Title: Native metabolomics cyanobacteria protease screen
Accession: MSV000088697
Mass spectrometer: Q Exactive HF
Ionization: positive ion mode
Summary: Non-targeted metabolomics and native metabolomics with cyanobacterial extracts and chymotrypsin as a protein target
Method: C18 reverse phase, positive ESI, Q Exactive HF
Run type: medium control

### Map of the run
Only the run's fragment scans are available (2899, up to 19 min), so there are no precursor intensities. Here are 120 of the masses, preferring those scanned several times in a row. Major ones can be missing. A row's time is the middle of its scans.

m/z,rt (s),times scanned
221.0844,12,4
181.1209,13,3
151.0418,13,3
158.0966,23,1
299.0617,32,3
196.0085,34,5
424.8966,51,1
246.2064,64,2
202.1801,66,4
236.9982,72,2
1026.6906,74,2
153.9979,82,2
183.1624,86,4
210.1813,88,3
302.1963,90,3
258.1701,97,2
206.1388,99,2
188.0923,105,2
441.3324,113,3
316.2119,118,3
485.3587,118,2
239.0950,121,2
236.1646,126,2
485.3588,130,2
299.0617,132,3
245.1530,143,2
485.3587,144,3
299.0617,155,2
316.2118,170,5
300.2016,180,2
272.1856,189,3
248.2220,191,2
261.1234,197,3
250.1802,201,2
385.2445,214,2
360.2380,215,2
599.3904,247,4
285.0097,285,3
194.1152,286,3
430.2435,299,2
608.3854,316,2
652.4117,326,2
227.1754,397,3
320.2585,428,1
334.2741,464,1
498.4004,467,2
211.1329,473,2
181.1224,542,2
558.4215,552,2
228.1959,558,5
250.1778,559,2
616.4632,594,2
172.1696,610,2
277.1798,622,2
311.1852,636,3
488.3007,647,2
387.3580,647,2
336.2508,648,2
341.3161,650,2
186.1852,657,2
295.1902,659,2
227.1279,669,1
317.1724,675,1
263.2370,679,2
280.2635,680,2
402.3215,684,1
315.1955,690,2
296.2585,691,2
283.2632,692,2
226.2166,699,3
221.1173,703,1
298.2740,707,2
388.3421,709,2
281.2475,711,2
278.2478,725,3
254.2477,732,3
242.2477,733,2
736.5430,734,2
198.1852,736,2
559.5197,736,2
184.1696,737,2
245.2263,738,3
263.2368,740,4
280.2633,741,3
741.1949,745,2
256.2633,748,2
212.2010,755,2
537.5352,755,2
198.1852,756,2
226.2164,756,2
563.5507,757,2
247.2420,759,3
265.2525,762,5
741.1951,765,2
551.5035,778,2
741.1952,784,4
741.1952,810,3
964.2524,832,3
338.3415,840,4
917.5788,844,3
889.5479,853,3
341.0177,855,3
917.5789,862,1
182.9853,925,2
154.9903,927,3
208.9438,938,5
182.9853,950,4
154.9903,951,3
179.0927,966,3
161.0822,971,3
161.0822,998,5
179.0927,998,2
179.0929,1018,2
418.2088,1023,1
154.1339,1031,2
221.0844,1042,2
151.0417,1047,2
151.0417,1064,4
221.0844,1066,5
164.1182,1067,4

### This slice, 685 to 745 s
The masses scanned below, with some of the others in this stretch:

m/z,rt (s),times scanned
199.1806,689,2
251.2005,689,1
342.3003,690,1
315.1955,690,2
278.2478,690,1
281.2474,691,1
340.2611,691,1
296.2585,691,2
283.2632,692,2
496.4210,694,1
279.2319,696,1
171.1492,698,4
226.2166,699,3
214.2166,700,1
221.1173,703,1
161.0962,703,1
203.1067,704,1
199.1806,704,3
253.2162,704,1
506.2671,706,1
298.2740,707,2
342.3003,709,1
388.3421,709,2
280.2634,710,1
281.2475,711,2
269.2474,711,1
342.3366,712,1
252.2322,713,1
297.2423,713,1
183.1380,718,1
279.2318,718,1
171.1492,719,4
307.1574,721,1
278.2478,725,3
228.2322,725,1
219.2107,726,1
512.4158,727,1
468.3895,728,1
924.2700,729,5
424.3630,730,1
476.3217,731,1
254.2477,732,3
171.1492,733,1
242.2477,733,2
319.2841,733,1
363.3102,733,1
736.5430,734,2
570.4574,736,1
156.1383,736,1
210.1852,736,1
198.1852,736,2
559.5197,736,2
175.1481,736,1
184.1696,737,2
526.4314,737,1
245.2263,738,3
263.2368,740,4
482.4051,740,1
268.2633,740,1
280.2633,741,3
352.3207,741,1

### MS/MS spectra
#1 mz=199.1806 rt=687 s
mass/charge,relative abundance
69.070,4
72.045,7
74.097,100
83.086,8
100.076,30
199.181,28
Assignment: Ion C11H23N2O+, likely [M+H]+ of C11H22N2O; structure open. Class: Organic carbonic acids and derivatives.
Peak assignments:
- m/z 199.181 C11H23N2O+ precursor
- m/z 100.076 C5H10NO+ (C6H13N lost)
- m/z 83.086 C6H11+
- m/z 74.097 C4H12N+
- m/z 72.045 C3H6NO+
Possible structures for C11H22N2O [M+H]+ (probability):
- 3-cyclohexyl-1,1-diethylurea, CCN(CC)C(=O)NC1CCCCC1 20%
- other 80%

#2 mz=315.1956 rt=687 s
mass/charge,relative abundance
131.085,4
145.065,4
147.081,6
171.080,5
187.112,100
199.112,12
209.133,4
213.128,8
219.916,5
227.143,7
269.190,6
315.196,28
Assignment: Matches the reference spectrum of 1,4a-dimethyl-9-oxo-7-propan-2-yl-3,4,10,10a-tetrahydro-2H-phenanthrene-1-carboxylic acid. Formula C20H26O3, ion [M+H]+, structure CC(C)c1ccc2c(c1)C(=O)CC1C(C)(C(=O)O)CCCC21C. (Lipids and lipid-like molecules / Prenol lipids).
Peak assignments:
- m/z 315.196 C20H27O3+ precursor
- m/z 269.190 C19H25O+ (CH2O2 lost)
- m/z 213.128 C15H17O+
- m/z 209.133 C16H17+
- m/z 199.112 C14H15O+
- m/z 187.112 C13H15O+
- m/z 171.080 C12H11O+
- m/z 147.081 C10H11O+
- m/z 145.065 C10H9O+
- m/z 131.085 C10H11+

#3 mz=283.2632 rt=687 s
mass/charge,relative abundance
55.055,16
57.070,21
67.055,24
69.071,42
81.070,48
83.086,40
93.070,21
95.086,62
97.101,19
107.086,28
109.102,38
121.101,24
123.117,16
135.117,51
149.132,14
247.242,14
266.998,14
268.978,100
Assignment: Ion C18H35O2+, likely [M+H]+ of C18H34O2; structure open.
Peak assignments:
- m/z 149.132 C11H17+
- m/z 135.117 C10H15+
- m/z 123.117 C9H15+
- m/z 121.101 C9H13+
- m/z 109.102 C8H13+
- m/z 107.086 C8H11+
- m/z 97.101 C7H13+
- m/z 95.086 C7H11+
- m/z 93.070 C7H9+
- m/z 83.086 C6H11+
- m/z 81.070 C6H9+
- m/z 69.071 C5H9+
- m/z 67.055 C5H7+
- m/z 57.070 C4H9+
- m/z 55.055 C4H7+

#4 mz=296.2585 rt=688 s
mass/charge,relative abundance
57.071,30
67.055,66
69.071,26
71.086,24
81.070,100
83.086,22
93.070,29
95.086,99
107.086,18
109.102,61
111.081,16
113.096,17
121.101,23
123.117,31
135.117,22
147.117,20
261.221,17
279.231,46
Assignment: The ion is C18H34NO2+.
Peak assignments:
- m/z 147.117 C11H15+
- m/z 135.117 C10H15+
- m/z 123.117 C9H15+
- m/z 121.101 C9H13+
- m/z 113.096 C7H13O+
- m/z 111.081 C7H11O+
- m/z 109.102 C8H13+
- m/z 107.086 C8H11+
- m/z 95.086 C7H11+
- m/z 93.070 C7H9+
- m/z 83.086 C6H11+
- m/z 81.070 C6H9+
- m/z 71.086 C5H11+
- m/z 69.071 C5H9+
- m/z 67.055 C5H7+
- m/z 57.071 C4H9+

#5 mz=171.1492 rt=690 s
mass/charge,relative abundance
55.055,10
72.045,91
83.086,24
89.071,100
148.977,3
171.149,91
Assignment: Ion C9H19N2O+, likely [M+H]+ of C9H18N2O; structure open.
Peak assignments:
- m/z 171.149 C9H19N2O+ precursor
- m/z 89.071 C3H9N2O+ (C6H10 lost)
- m/z 83.086 C6H11+ (C3H8N2O lost)
- m/z 72.045 C3H6NO+ (C6H13N lost)
- m/z 55.055 C4H7+
Possible structures for C9H18N2O [M+H]+ (probability):
- 3-Cyclohexyl-1,1-dimethylurea, CN(C)C(=O)NC1CCCCC1 28%
- other 72%

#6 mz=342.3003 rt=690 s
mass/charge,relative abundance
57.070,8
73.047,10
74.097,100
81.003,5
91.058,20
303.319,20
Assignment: The ion is C20H40NO3+.
Peak assignments:
- m/z 74.097 C4H12N+
- m/z 57.070 C4H9+

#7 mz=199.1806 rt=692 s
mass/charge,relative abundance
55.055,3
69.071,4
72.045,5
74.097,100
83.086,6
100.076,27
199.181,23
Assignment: Ion C11H23N2O+, likely [M+H]+ of C11H22N2O; structure open. Class: Organic carbonic acids and derivatives.
Peak assignments:
- m/z 199.181 C11H23N2O+ precursor
- m/z 100.076 C5H10NO+ (C6H13N lost)
- m/z 83.086 C6H11+
- m/z 74.097 C4H12N+
- m/z 72.045 C3H6NO+
- m/z 69.071 C5H9+
Possible structures for C11H22N2O [M+H]+ (probability):
- 3-cyclohexyl-1,1-diethylurea, CCN(CC)C(=O)NC1CCCCC1 20%
- other 80%

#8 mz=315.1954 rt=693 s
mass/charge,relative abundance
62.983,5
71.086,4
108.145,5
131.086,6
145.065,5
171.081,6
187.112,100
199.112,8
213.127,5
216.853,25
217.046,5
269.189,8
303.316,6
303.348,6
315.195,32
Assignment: CC(C)c1ccc2c(c1)C(=O)CC1C(C)(C(=O)O)CCCC21C or a close isomer (C20H26O3, [M+H]+). Class: Prenol lipids.
Peak assignments:
- m/z 315.195 C20H27O3+ precursor
- m/z 199.112 C14H15O+
- m/z 187.112 C13H15O+
- m/z 171.081 C12H11O+
- m/z 145.065 C10H9O+
- m/z 131.086 C10H11+
- m/z 71.086 C5H11+
Possible structures for C20H26O3 [M+H]+ (probability):
- CC(C)c1ccc2c(c1)C(=O)CC1C(C)(C(=O)O)CCCC21C 28%
- CC(C)c1ccc2c(c1)C(=O)CC1C(C)(OC=O)CCCC21C 11%
- C=CCOc1ccc2c(c1)C1(C)CCCC(C)(C(=O)O)C1CC2 5%
- other 56%

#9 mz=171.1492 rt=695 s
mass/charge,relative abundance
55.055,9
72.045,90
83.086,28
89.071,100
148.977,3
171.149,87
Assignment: Ion C9H19N2O+, likely [M+H]+ of C9H18N2O; structure open.
Peak assignments:
- m/z 171.149 C9H19N2O+ precursor
- m/z 89.071 C3H9N2O+ (C6H10 lost)
- m/z 83.086 C6H11+ (C3H8N2O lost)
- m/z 72.045 C3H6NO+ (C6H13N lost)
- m/z 55.055 C4H7+
Possible structures for C9H18N2O [M+H]+ (probability):
- 3-Cyclohexyl-1,1-dimethylurea, CN(C)C(=O)NC1CCCCC1 28%
- other 72%

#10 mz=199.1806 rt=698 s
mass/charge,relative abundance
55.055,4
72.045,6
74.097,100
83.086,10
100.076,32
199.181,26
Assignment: Ion C11H23N2O+, likely [M+H]+ of C11H22N2O; structure open. Class: Organic carbonic acids and derivatives.
Peak assignments:
- m/z 199.181 C11H23N2O+ precursor
- m/z 100.076 C5H10NO+ (C6H13N lost)
- m/z 83.086 C6H11+
- m/z 74.097 C4H12N+
- m/z 72.045 C3H6NO+
Possible structures for C11H22N2O [M+H]+ (probability):
- 3-cyclohexyl-1,1-diethylurea, CCN(CC)C(=O)NC1CCCCC1 20%
- other 80%

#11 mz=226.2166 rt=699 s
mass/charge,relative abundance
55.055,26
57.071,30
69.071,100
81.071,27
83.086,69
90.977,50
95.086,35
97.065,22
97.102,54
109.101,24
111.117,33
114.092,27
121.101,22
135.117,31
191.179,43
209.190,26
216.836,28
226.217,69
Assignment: The ion is C14H28NO+. Class: Fatty Acyls.
Peak assignments:
- m/z 226.217 C14H28NO+ precursor
- m/z 209.190 C14H25O+ (NH3 lost)
- m/z 191.179 C14H23+ (H2O + NH3 lost)
- m/z 121.101 C9H13+
- m/z 114.092 C6H12NO+
- m/z 111.117 C8H15+
- m/z 109.101 C8H13+
- m/z 97.102 C7H13+
- m/z 97.065 C6H9O+
- m/z 95.086 C7H11+
- m/z 83.086 C6H11+
- m/z 81.071 C6H9+
- m/z 69.071 C5H9+
- m/z 57.071 C4H9+
- m/z 55.055 C4H7+

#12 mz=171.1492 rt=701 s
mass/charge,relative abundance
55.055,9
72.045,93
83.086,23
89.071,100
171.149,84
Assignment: Ion C9H19N2O+, likely [M+H]+ of C9H18N2O; structure open.
Peak assignments:
- m/z 171.149 C9H19N2O+ precursor
- m/z 89.071 C3H9N2O+ (C6H10 lost)
- m/z 83.086 C6H11+ (C3H8N2O lost)
- m/z 72.045 C3H6NO+ (C6H13N lost)
- m/z 55.055 C4H7+
Possible structures for C9H18N2O [M+H]+ (probability):
- 3-Cyclohexyl-1,1-dimethylurea, CN(C)C(=O)NC1CCCCC1 28%
- other 72%

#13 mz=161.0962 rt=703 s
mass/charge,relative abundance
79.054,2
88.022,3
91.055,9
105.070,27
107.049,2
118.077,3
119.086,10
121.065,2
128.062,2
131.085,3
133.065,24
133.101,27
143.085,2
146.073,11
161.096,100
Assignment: The ion is C11H13O+.
Peak assignments:
- m/z 161.096 C11H13O+ precursor
- m/z 146.073 C10H10O+•
- m/z 143.085 C11H11+ (H2O lost)
- m/z 133.101 C10H13+ (CO lost)
- m/z 133.065 C9H9O+ (C2H4 lost)
- m/z 131.085 C10H11+ (CH2O lost)
- m/z 121.065 C8H9O+ (C3H4 lost)
- m/z 119.086 C9H11+ (C2H2O lost)
- m/z 107.049 C7H7O+ (C4H6 lost)
- m/z 105.070 C8H9+ (C3H4O lost)
- m/z 91.055 C7H7+ (C4H6O lost)
- m/z 79.054 C6H7+ (C5H6O lost)

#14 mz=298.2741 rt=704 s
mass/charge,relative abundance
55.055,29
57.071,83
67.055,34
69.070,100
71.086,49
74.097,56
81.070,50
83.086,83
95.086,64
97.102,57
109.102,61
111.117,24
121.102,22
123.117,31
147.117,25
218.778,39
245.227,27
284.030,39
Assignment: The ion is C18H36NO2+.
Peak assignments:
- m/z 245.227 C18H29+ (2 H2O + NH3 lost)
- m/z 147.117 C11H15+
- m/z 123.117 C9H15+
- m/z 121.102 C9H13+
- m/z 111.117 C8H15+
- m/z 109.102 C8H13+
- m/z 97.102 C7H13+
- m/z 95.086 C7H11+
- m/z 83.086 C6H11+
- m/z 81.070 C6H9+
- m/z 74.097 C4H12N+
- m/z 71.086 C5H11+
- m/z 69.070 C5H9+
- m/z 67.055 C5H7+
- m/z 57.071 C4H9+
- m/z 55.055 C4H7+

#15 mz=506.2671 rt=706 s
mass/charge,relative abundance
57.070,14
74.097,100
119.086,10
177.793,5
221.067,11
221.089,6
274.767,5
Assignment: Low-mass fragments fit 119.086 C9H11+, 74.097 C4H12N+, 57.070 C4H9+.

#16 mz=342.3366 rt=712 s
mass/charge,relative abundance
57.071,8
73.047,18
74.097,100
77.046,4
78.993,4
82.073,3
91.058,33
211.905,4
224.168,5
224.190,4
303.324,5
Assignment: Tentative composition C21H44NO2+.
Peak assignments:
- m/z 74.097 C4H12N+
- m/z 57.071 C4H9+

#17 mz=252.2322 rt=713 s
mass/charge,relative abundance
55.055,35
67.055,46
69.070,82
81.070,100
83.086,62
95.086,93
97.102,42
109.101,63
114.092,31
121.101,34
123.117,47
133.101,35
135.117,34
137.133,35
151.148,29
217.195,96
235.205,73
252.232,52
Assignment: A weak lead: FA 16:2 amide, C16H29NO, [M+H]+.
Peak assignments:
- m/z 252.232 C16H30NO+ precursor
- m/z 217.195 C16H25+ (H2O + NH3 lost)
- m/z 151.148 C11H19+
- m/z 137.133 C10H17+
- m/z 135.117 C10H15+
- m/z 133.101 C10H13+
- m/z 123.117 C9H15+
- m/z 121.101 C9H13+
- m/z 114.092 C6H12NO+
- m/z 109.101 C8H13+
- m/z 97.102 C7H13+
- m/z 95.086 C7H11+
- m/z 83.086 C6H11+
- m/z 81.070 C6H9+
- m/z 69.070 C5H9+
- m/z 67.055 C5H7+
- m/z 55.055 C4H7+

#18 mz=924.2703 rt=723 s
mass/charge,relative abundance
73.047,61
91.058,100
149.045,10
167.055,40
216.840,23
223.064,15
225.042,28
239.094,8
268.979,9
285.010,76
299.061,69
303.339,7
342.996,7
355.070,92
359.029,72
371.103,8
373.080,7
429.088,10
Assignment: Likely siloxane background ion.

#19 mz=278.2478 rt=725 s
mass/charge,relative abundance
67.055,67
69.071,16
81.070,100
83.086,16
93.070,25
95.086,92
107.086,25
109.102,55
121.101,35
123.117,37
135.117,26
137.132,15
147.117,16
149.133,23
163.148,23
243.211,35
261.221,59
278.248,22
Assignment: The ion is C18H32NO+. Class: Fatty Acyls.
Peak assignments:
- m/z 278.248 C18H32NO+ precursor
- m/z 243.211 C18H27+ (H2O + NH3 lost)
- m/z 163.148 C12H19+
- m/z 149.133 C11H17+
- m/z 147.117 C11H15+
- m/z 137.132 C10H17+
- m/z 135.117 C10H15+
- m/z 123.117 C9H15+
- m/z 121.101 C9H13+
- m/z 109.102 C8H13+
- m/z 107.086 C8H11+
- m/z 95.086 C7H11+
- m/z 93.070 C7H9+
- m/z 83.086 C6H11+
- m/z 81.070 C6H9+
- m/z 69.071 C5H9+
- m/z 67.055 C5H7+

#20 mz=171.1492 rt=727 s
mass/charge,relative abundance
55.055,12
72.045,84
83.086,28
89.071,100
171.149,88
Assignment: Ion C9H19N2O+, likely [M+H]+ of C9H18N2O; structure open.
Peak assignments:
- m/z 171.149 C9H19N2O+ precursor
- m/z 89.071 C3H9N2O+ (C6H10 lost)
- m/z 83.086 C6H11+ (C3H8N2O lost)
- m/z 72.045 C3H6NO+ (C6H13N lost)
- m/z 55.055 C4H7+
Possible structures for C9H18N2O [M+H]+ (probability):
- 3-Cyclohexyl-1,1-dimethylurea, CN(C)C(=O)NC1CCCCC1 28%
- other 72%

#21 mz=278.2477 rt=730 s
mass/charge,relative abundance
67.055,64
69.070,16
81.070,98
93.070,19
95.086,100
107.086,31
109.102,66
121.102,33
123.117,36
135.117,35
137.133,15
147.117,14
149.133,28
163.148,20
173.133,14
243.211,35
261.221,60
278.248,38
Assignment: The ion is C18H32NO+. Class: Fatty Acyls.
Peak assignments:
- m/z 278.248 C18H32NO+ precursor
- m/z 261.221 C18H29O+ (NH3 lost)
- m/z 243.211 C18H27+ (H2O + NH3 lost)
- m/z 163.148 C12H19+
- m/z 149.133 C11H17+
- m/z 147.117 C11H15+
- m/z 137.133 C10H17+
- m/z 135.117 C10H15+
- m/z 123.117 C9H15+
- m/z 121.102 C9H13+
- m/z 109.102 C8H13+
- m/z 107.086 C8H11+
- m/z 95.086 C7H11+
- m/z 93.070 C7H9+
- m/z 81.070 C6H9+
- m/z 69.070 C5H9+
- m/z 67.055 C5H7+

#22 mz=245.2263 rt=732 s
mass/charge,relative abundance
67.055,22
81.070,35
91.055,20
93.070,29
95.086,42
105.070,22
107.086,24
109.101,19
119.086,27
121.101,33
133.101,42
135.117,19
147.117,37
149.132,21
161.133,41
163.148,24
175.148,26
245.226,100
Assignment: The ion is C18H29+.
Peak assignments:
- m/z 245.226 C18H29+ precursor
- m/z 175.148 C13H19+ (C5H10 lost)
- m/z 163.148 C12H19+ (C6H10 lost)
- m/z 161.133 C12H17+ (C6H12 lost)
- m/z 149.132 C11H17+ (C7H12 lost)
- m/z 147.117 C11H15+ (C7H14 lost)
- m/z 135.117 C10H15+
- m/z 133.101 C10H13+
- m/z 121.101 C9H13+
- m/z 119.086 C9H11+
- m/z 109.101 C8H13+
- m/z 107.086 C8H11+
- m/z 105.070 C8H9+
- m/z 95.086 C7H11+
- m/z 93.070 C7H9+
- m/z 91.055 C7H7+
- m/z 81.070 C6H9+
- m/z 67.055 C5H7+

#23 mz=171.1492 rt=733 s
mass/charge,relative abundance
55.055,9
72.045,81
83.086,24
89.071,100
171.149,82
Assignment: Ion C9H19N2O+, likely [M+H]+ of C9H18N2O; structure open.
Peak assignments:
- m/z 171.149 C9H19N2O+ precursor
- m/z 89.071 C3H9N2O+ (C6H10 lost)
- m/z 83.086 C6H11+ (C3H8N2O lost)
- m/z 72.045 C3H6NO+ (C6H13N lost)
- m/z 55.055 C4H7+
Possible structures for C9H18N2O [M+H]+ (probability):
- 3-Cyclohexyl-1,1-dimethylurea, CN(C)C(=O)NC1CCCCC1 28%
- other 72%

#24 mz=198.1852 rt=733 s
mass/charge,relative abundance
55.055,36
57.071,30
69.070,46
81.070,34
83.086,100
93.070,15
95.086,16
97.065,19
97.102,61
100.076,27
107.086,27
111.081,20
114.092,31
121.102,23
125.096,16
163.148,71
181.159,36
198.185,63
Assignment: The ion is C12H24NO+. Class: Fatty Acyls.
Peak assignments:
- m/z 198.185 C12H24NO+ precursor
- m/z 181.159 C12H21O+ (NH3 lost)
- m/z 163.148 C12H19+ (H2O + NH3 lost)
- m/z 125.096 C8H13O+ (C4H11N lost)
- m/z 121.102 C9H13+
- m/z 114.092 C6H12NO+ (C6H12 lost)
- m/z 111.081 C7H11O+ (C5H13N lost)
- m/z 107.086 C8H11+
- m/z 100.076 C5H10NO+ (C7H14 lost)
- m/z 97.102 C7H13+
- m/z 97.065 C6H9O+
- m/z 95.086 C7H11+
- m/z 93.070 C7H9+
- m/z 83.086 C6H11+
- m/z 81.070 C6H9+
- m/z 69.070 C5H9+
- m/z 57.071 C4H9+
- m/z 55.055 C4H7+
Possible structures for C12H25NO2 [M+H-H2O]+ (probability):
- 3-hydroxydodecanamide, CCCCCCCCCC(O)CC(N)=O 7%
- CCCCCCC(O)CCCCC(N)=O (in silico) 3%
- other 90%

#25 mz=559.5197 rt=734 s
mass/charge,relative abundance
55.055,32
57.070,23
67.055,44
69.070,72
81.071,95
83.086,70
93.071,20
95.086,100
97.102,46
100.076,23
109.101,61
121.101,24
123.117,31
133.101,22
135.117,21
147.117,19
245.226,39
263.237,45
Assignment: The ion is C36H67N2O2+.
Peak assignments:
- m/z 263.237 C18H31O+
- m/z 147.117 C11H15+
- m/z 135.117 C10H15+
- m/z 133.101 C10H13+
- m/z 123.117 C9H15+
- m/z 121.101 C9H13+
- m/z 109.101 C8H13+
- m/z 100.076 C5H10NO+
- m/z 97.102 C7H13+
- m/z 95.086 C7H11+
- m/z 93.071 C7H9+
- m/z 83.086 C6H11+
- m/z 81.071 C6H9+
- m/z 69.070 C5H9+
- m/z 67.055 C5H7+
- m/z 57.070 C4H9+
- m/z 55.055 C4H7+

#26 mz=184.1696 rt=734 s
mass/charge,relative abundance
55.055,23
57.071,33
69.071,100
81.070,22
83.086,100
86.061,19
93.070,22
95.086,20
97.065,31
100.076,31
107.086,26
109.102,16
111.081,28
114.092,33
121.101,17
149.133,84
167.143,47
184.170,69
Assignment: The ion is C11H22NO+.
Peak assignments:
- m/z 184.170 C11H22NO+ precursor
- m/z 167.143 C11H19O+ (NH3 lost)
- m/z 149.133 C11H17+ (H2O + NH3 lost)
- m/z 121.101 C9H13+
- m/z 114.092 C6H12NO+ (C5H10 lost)
- m/z 111.081 C7H11O+ (C4H11N lost)
- m/z 109.102 C8H13+ (C3H9NO lost)
- m/z 107.086 C8H11+
- m/z 100.076 C5H10NO+ (C6H12 lost)
- m/z 97.065 C6H9O+ (C5H13N lost)
- m/z 95.086 C7H11+ (C4H11NO lost)
- m/z 93.070 C7H9+
- m/z 86.061 C4H8NO+ (C7H14 lost)
- m/z 83.086 C6H11+
- m/z 81.070 C6H9+
- m/z 69.071 C5H9+
- m/z 57.071 C4H9+
- m/z 55.055 C4H7+
Possible structures for C11H23NO2 [M+H-H2O]+ (probability):
- 3-hydroxyundecanamide, CCCCCCCCC(O)CC(N)=O 23%
- other 77%

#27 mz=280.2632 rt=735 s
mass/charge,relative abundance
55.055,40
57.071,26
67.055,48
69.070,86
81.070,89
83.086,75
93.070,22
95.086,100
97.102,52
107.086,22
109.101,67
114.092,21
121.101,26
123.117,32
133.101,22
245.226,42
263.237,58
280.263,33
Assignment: A weak lead: FA 18:2 amide, C18H33NO, [M+H]+.
Peak assignments:
- m/z 280.263 C18H34NO+ precursor
- m/z 263.237 C18H31O+ (NH3 lost)
- m/z 245.226 C18H29+ (H2O + NH3 lost)
- m/z 133.101 C10H13+
- m/z 123.117 C9H15+
- m/z 121.101 C9H13+
- m/z 114.092 C6H12NO+
- m/z 109.101 C8H13+
- m/z 107.086 C8H11+
- m/z 97.102 C7H13+
- m/z 95.086 C7H11+
- m/z 93.070 C7H9+
- m/z 83.086 C6H11+
- m/z 81.070 C6H9+
- m/z 69.070 C5H9+
- m/z 67.055 C5H7+
- m/z 57.071 C4H9+
- m/z 55.055 C4H7+

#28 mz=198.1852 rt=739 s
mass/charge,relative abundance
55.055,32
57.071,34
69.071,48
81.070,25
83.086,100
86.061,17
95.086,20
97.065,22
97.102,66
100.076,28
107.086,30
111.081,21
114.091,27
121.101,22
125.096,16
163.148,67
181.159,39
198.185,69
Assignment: The ion is C12H24NO+.
Peak assignments:
- m/z 198.185 C12H24NO+ precursor
- m/z 181.159 C12H21O+ (NH3 lost)
- m/z 163.148 C12H19+ (H2O + NH3 lost)
- m/z 125.096 C8H13O+ (C4H11N lost)
- m/z 121.101 C9H13+
- m/z 114.091 C6H12NO+ (C6H12 lost)
- m/z 111.081 C7H11O+ (C5H13N lost)
- m/z 107.086 C8H11+
- m/z 100.076 C5H10NO+ (C7H14 lost)
- m/z 97.102 C7H13+
- m/z 97.065 C6H9O+
- m/z 95.086 C7H11+
- m/z 86.061 C4H8NO+
- m/z 83.086 C6H11+
- m/z 81.070 C6H9+
- m/z 69.071 C5H9+
- m/z 57.071 C4H9+
- m/z 55.055 C4H7+

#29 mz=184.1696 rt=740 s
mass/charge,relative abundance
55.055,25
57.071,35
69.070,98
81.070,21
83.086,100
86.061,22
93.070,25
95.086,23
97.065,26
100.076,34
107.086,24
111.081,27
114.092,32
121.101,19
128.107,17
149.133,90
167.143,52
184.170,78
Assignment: The ion is C11H22NO+.
Peak assignments:
- m/z 184.170 C11H22NO+ precursor
- m/z 167.143 C11H19O+ (NH3 lost)
- m/z 149.133 C11H17+ (H2O + NH3 lost)
- m/z 128.107 C7H14NO+ (C4H8 lost)
- m/z 121.101 C9H13+
- m/z 114.092 C6H12NO+ (C5H10 lost)
- m/z 111.081 C7H11O+ (C4H11N lost)
- m/z 107.086 C8H11+
- m/z 100.076 C5H10NO+ (C6H12 lost)
- m/z 97.065 C6H9O+ (C5H13N lost)
- m/z 95.086 C7H11+ (C4H11NO lost)
- m/z 93.070 C7H9+
- m/z 86.061 C4H8NO+ (C7H14 lost)
- m/z 83.086 C6H11+
- m/z 81.070 C6H9+
- m/z 69.070 C5H9+
- m/z 57.071 C4H9+
- m/z 55.055 C4H7+

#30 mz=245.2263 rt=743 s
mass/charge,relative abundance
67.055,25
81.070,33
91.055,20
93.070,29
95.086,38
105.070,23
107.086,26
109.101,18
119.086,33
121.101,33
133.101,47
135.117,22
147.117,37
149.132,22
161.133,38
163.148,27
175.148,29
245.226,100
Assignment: The ion is C18H29+.
Peak assignments:
- m/z 245.226 C18H29+ precursor
- m/z 175.148 C13H19+ (C5H10 lost)
- m/z 163.148 C12H19+ (C6H10 lost)
- m/z 161.133 C12H17+ (C6H12 lost)
- m/z 149.132 C11H17+ (C7H12 lost)
- m/z 147.117 C11H15+ (C7H14 lost)
- m/z 135.117 C10H15+
- m/z 133.101 C10H13+
- m/z 121.101 C9H13+
- m/z 119.086 C9H11+
- m/z 109.101 C8H13+
- m/z 107.086 C8H11+
- m/z 105.070 C8H9+
- m/z 95.086 C7H11+
- m/z 93.070 C7H9+
- m/z 91.055 C7H7+
- m/z 81.070 C6H9+
- m/z 67.055 C5H7+

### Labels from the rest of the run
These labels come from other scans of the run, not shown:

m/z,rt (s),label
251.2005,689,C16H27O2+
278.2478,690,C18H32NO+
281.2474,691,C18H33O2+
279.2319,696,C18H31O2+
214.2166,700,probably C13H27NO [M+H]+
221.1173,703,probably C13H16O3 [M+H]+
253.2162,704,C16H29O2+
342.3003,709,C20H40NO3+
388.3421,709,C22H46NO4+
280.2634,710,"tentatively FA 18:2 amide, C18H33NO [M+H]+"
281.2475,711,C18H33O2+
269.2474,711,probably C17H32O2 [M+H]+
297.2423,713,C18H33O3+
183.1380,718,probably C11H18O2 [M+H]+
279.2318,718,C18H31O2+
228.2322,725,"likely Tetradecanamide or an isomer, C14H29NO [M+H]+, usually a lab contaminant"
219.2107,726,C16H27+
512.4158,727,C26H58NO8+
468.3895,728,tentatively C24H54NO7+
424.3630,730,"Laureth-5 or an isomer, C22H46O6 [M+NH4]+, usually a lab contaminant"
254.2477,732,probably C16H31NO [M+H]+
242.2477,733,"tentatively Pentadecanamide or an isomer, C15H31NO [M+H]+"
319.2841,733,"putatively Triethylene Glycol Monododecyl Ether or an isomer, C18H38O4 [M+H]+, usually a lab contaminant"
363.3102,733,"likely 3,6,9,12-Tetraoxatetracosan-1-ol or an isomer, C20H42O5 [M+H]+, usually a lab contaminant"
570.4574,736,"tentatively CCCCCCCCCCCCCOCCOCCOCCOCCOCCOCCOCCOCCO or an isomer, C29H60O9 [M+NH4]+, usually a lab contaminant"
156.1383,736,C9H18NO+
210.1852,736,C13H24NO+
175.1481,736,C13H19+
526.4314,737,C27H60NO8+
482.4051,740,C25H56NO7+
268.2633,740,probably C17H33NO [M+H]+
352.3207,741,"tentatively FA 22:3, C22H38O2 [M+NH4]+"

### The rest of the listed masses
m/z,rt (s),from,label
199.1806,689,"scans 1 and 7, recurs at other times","probably C11H22N2O [M+H]+ (perhaps background, or a peak's tail)"
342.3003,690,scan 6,C20H40NO3+
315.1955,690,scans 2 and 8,"putatively 1,4a-dimethyl-9-oxo-7-propan-2-yl-3,4,10,10a-tetrahydro-2H-phenanthrene-1-carboxylic acid, C20H26O3 [M+H]+"
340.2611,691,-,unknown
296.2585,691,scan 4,C18H34NO2+
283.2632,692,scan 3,probably C18H34O2 [M+H]+
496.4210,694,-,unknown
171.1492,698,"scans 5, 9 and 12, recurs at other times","probably C9H18N2O [M+H]+ (perhaps background, or a peak's tail)"
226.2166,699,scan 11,C14H28NO+
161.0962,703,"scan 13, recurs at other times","C11H13O+ (perhaps background, or a peak's tail)"
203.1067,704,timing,probably [M+H-H2O]+ of the molecule that gives 221.1173 (C13H16O3)
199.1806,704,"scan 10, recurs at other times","probably C11H22N2O [M+H]+ (perhaps background, or a peak's tail)"
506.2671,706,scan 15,unknown
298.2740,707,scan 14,C18H36NO2+
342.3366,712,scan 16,tentatively C21H44NO2+
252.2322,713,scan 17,"tentatively FA 16:2 amide, C16H29NO [M+H]+"
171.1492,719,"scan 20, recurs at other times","probably C9H18N2O [M+H]+ (perhaps background, or a peak's tail)"
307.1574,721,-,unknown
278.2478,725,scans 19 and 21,C18H32NO+
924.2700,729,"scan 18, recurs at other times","probably a siloxane background ion (perhaps background, or a peak's tail)"
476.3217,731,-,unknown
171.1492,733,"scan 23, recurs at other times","probably C9H18N2O [M+H]+ (perhaps background, or a peak's tail)"
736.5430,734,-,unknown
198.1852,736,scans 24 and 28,C12H24NO+
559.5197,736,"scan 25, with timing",probably [2M+H]+ of the molecule that gives 280.2633 (tentatively FA 18:2 amide)
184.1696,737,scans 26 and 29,C11H22NO+
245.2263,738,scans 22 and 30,C18H29+
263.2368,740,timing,probably [M+H-NH3]+ of the molecule that gives 280.2633 (tentatively FA 18:2 amide)
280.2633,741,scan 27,"tentatively FA 18:2 amide, C18H33NO [M+H]+"

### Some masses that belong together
- At 703 s, 2 masses probably come from one molecule, C13H16O3: 221.1173 [M+H]+ and 203.1067 [M+H-H2O]+.
- At 741 s, 3 masses probably come from one molecule, tentatively FA 18:2 amide (C18H33NO): 280.2633 [M+H]+, 559.5197 [2M+H]+ and 263.2368 [M+H-NH3]+.